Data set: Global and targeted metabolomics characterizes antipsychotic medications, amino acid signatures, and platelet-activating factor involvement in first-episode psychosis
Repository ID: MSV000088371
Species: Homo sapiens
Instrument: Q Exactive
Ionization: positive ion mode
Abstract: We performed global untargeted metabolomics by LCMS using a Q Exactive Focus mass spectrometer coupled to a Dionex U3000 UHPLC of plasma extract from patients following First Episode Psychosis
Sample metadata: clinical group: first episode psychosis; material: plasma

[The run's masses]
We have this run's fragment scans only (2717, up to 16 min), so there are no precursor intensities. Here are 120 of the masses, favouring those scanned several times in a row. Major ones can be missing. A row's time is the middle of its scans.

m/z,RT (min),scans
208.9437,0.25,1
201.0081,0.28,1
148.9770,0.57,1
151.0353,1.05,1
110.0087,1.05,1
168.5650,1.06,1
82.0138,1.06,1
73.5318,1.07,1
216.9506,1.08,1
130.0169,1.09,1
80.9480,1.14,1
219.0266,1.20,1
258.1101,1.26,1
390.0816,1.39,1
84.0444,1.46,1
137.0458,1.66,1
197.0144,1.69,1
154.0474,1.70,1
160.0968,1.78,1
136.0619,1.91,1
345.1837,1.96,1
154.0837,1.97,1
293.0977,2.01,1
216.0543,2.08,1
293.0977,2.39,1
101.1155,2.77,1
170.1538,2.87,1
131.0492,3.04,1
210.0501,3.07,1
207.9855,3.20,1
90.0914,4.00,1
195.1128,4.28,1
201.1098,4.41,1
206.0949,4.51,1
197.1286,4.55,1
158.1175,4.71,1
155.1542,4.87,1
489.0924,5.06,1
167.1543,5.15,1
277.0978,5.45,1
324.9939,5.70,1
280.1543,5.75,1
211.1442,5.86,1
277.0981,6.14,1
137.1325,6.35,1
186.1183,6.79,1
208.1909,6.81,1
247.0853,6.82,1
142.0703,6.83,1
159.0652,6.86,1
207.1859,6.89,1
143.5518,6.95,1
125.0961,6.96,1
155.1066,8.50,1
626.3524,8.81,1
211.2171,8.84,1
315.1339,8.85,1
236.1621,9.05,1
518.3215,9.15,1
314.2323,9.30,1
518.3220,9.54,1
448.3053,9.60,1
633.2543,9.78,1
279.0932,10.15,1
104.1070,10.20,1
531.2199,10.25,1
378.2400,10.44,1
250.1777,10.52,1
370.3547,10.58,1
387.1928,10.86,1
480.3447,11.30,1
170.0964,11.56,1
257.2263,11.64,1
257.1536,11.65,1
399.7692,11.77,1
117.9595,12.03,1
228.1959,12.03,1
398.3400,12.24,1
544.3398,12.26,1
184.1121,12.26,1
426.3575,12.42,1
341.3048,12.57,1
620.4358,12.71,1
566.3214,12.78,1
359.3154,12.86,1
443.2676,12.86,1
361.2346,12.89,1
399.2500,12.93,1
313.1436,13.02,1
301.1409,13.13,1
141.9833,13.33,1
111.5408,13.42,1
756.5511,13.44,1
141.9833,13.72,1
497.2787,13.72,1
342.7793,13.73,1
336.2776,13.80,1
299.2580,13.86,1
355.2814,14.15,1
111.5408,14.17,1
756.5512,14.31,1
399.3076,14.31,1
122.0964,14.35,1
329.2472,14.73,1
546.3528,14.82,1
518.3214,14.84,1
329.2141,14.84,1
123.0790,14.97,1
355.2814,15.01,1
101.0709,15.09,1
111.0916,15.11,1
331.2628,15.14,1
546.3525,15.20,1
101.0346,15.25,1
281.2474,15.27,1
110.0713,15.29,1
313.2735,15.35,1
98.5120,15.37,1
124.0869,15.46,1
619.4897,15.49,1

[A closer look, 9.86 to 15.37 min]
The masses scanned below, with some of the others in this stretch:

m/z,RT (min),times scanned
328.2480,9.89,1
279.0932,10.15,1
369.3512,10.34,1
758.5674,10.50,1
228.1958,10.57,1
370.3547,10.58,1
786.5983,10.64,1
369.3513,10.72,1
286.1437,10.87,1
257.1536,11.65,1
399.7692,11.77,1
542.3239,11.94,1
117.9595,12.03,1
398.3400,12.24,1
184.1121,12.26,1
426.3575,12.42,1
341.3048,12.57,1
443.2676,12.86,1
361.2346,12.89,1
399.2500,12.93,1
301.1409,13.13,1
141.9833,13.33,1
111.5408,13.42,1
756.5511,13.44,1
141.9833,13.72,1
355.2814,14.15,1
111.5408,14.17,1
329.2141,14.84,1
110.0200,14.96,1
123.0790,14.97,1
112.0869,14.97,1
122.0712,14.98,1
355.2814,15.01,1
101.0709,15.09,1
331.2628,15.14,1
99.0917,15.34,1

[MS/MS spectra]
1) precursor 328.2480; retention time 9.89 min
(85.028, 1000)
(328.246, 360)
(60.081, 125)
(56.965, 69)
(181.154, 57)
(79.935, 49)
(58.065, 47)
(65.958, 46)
Composition C18H34NO4+; not identified further. Confidence 0.91.
Annotated peaks:
  58.065 = C3H8N+
  60.081 = C3H10N+
  85.028 = C4H5O2+
  328.246 = C18H34NO4+ precursor

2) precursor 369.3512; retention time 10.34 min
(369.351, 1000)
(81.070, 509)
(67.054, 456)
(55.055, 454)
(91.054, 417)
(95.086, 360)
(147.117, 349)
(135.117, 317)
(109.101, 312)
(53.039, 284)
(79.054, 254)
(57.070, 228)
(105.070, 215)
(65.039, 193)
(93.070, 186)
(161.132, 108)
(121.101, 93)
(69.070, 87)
Composition C27H45+; not identified further. Confidence 1.00. Likely class: Steroids and steroid derivatives.
Annotated peaks:
  53.039 = C4H5+
  55.055 = C4H7+
  57.070 = C4H9+
  65.039 = C5H5+
  67.054 = C5H7+
  69.070 = C5H9+
  79.054 = C6H7+
  81.070 = C6H9+
  91.054 = C7H7+
  93.070 = C7H9+
  95.086 = C7H11+
  105.070 = C8H9+
  109.101 = C8H13+
  121.101 = C9H13+
  135.117 = C10H15+
  147.117 = C11H15+
  161.132 = C12H17+
  369.351 = C27H45+ precursor
Possible structures (probability):
  Cholestan-3-One, CC(C)CCCC(C)C1CCC2C3CCC4CC(=O)CCC4(C)C3CCC12C as [M+H-H2O]+ (0.18)
  5-beta-cholestan-3-beta,6-beta-diol, CC(C)CCCC(C)C1CCC2C3CC(O)C4CC(O)CCC4(C)C3CCC12C as [M+H-2H2O]+ (0.07)
  5beta-cholestane-3alpha,7alpha-diol, CC(C)CCCC(C)C1CCC2C3C(O)CC4CC(O)CCC4(C)C3CCC12C as [M+H-2H2O]+ (0.06)
  5alpha-Hydroxycholesterol, CC(C)CCCC(C)C1CCC2C3CCC4(O)CC(O)CCC4(C)C3CCC12C as [M+H-2H2O]+ (0.06)
  CC(C)CCCC(C)C1CCC2C3CCC4CC(O)CC(O)C4(C)C3CCC12C as [M+H-2H2O]+ (0.05)
  other (0.58)

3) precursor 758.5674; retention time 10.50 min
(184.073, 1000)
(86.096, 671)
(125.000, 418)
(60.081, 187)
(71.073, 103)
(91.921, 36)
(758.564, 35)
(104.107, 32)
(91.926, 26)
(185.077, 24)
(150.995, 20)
PC 34:2, C42H80NO8P, [M+H]+; phosphatidylcholine by its class-specific fragments.
Annotated peaks:
  60.081 = C3H10N+
  86.096 = C5H12N+
  125.000 = C2H6O4P+
  184.073 = C5H15NO4P+
  758.564 = C42H81NO8P+ precursor

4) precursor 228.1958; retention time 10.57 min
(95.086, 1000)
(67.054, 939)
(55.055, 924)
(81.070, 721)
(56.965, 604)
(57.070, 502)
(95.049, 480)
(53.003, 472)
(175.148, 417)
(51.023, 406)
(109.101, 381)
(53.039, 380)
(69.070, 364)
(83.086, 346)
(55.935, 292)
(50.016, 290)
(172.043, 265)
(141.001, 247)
Composition C13H26NO2+; not identified further. Confidence 0.99.
Annotated peaks:
  50.016 = C4H2+•
  51.023 = C4H3+
  53.003 = C3HO+
  53.039 = C4H5+
  55.055 = C4H7+
  57.070 = C4H9+
  67.054 = C5H7+
  69.070 = C5H9+
  81.070 = C6H9+
  83.086 = C6H11+
  95.049 = C6H7O+
  95.086 = C7H11+
  109.101 = C8H13+
  175.148 = C13H19+ (2 H2O + NH3 lost)

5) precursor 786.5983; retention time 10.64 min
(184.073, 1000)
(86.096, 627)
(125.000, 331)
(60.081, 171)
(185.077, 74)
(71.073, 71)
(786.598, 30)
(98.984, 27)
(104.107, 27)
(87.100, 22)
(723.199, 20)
Level 3: PC 36:2 | C44H84NO8P | [M+H]+.
Annotated peaks:
  60.081 = C3H10N+
  86.096 = C5H12N+
  125.000 = C2H6O4P+
  184.073 = C5H15NO4P+
  786.598 = C44H85NO8P+ precursor

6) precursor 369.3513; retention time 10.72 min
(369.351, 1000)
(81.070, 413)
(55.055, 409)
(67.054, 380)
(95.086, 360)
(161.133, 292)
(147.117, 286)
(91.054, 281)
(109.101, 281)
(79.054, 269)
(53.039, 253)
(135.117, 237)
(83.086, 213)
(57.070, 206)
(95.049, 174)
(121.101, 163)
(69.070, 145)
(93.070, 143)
Composition C27H45+; not identified further. Confidence 1.00. Likely class: Steroids and steroid derivatives.
Annotated peaks:
  53.039 = C4H5+
  55.055 = C4H7+
  57.070 = C4H9+
  67.054 = C5H7+
  69.070 = C5H9+
  79.054 = C6H7+
  81.070 = C6H9+
  83.086 = C6H11+
  91.054 = C7H7+
  93.070 = C7H9+
  95.086 = C7H11+
  109.101 = C8H13+
  121.101 = C9H13+
  135.117 = C10H15+
  147.117 = C11H15+
  161.133 = C12H17+
  369.351 = C27H45+ precursor

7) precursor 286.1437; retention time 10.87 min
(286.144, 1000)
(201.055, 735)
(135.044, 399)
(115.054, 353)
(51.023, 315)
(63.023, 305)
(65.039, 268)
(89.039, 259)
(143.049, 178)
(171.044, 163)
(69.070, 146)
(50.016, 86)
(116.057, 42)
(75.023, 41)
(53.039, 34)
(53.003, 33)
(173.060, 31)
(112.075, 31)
[M+H]+ of C17H19NO3. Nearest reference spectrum Piperine, O=C(C=CC=Cc1ccc2c(c1)OCO2)N1CCCCC1; the fit is partial, so an isomer is as likely. Belongs to Alkaloids and derivatives.
Annotated peaks:
  69.070 = C5H9+
  89.039 = C7H5+
  112.075 = C6H10NO+
  115.054 = C9H7+
  135.044 = C8H7O2+
  143.049 = C10H7O+
  171.044 = C11H7O2+
  173.060 = C11H9O2+
  201.055 = C12H9O3+ (C5H11N lost)
  286.144 = C17H20NO3+ precursor

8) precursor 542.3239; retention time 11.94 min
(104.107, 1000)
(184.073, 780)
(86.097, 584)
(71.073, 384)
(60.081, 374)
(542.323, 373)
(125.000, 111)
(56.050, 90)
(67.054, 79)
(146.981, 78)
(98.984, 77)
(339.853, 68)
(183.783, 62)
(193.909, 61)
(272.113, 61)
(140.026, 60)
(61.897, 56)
Composition C26H50NNaO7P+; not identified further. Another ion of the same compound would help confirm this. Confidence 0.90.
Annotated peaks:
  56.050 = C3H6N+
  60.081 = C3H10N+
  67.054 = C5H7+
  86.097 = C5H12N+
  104.107 = C5H14NO+
  146.981 = C2H5NaO4P+
  542.323 = C26H50NNaO7P+ precursor

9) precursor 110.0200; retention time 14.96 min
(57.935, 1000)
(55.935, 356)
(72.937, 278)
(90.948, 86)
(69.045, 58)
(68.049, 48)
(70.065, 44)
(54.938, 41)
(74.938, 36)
Likely inorganic or metal-containing ion. Confidence 0.80.

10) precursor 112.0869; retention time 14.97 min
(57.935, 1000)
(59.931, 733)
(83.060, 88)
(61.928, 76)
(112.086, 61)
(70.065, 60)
Ion formula probably C5H10N3+. This scan alone may not settle the call. Much of the strong signal is not assigned to this ion.

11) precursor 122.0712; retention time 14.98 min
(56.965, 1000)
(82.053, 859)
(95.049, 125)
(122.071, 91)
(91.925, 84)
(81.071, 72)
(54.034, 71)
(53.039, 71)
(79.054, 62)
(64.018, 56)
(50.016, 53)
Likely formula C6H7N3 ([M+H]+, ion C6H8N3+).

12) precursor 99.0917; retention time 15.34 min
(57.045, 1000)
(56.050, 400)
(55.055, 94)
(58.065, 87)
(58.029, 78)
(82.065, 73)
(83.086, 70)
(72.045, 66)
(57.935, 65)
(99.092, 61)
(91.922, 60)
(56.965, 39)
Likely formula C5H10N2 ([M+H]+, ion C5H11N2+). Confidence 0.81.
Annotated peaks:
  55.055 = C4H7+ (CH4N2 lost)
  56.050 = C3H6N+ (C2H5N lost)
  57.045 = C2H5N2+ (C3H6 lost)
  58.065 = C3H8N+ (C2H3N lost)
  82.065 = C5H8N+ (NH3 lost)
  99.092 = C5H11N2+ precursor

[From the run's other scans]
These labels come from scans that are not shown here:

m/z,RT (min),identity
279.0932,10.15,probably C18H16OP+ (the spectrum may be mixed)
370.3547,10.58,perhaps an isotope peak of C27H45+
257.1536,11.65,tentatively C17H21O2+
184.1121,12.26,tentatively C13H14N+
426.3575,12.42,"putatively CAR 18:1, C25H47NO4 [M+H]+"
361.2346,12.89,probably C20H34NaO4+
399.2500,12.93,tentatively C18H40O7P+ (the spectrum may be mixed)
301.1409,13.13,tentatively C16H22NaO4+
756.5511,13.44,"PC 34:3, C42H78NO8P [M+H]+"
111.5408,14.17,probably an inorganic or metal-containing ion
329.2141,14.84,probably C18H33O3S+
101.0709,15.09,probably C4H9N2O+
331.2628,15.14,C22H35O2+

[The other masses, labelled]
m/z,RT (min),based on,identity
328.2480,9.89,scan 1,C18H34NO4+
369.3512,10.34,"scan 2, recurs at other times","C27H45+ (perhaps background, or a peak's tail)"
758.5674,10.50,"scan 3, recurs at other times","PC 34:2, C42H80NO8P [M+H]+ (perhaps background, or a peak's tail)"
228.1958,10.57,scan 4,C13H26NO2+
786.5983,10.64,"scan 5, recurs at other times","PC 36:2, C44H84NO8P [M+H]+ (perhaps background, or a peak's tail)"
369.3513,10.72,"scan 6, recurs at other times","C27H45+ (perhaps background, or a peak's tail)"
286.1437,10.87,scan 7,"tentatively Piperine or an isomer, C17H19NO3 [M+H]+"
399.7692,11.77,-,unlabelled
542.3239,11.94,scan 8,probably C26H50NNaO7P+
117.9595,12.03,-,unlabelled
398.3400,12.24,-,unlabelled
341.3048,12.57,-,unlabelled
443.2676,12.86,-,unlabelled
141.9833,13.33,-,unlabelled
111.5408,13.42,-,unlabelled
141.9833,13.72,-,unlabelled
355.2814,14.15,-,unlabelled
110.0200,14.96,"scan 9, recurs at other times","probably an inorganic or metal-containing ion (perhaps background, or a peak's tail)"
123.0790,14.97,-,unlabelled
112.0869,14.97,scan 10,tentatively C5H10N3+ (the spectrum may be mixed)
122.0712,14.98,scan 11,probably C6H7N3 [M+H]+
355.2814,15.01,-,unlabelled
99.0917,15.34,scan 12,probably C5H10N2 [M+H]+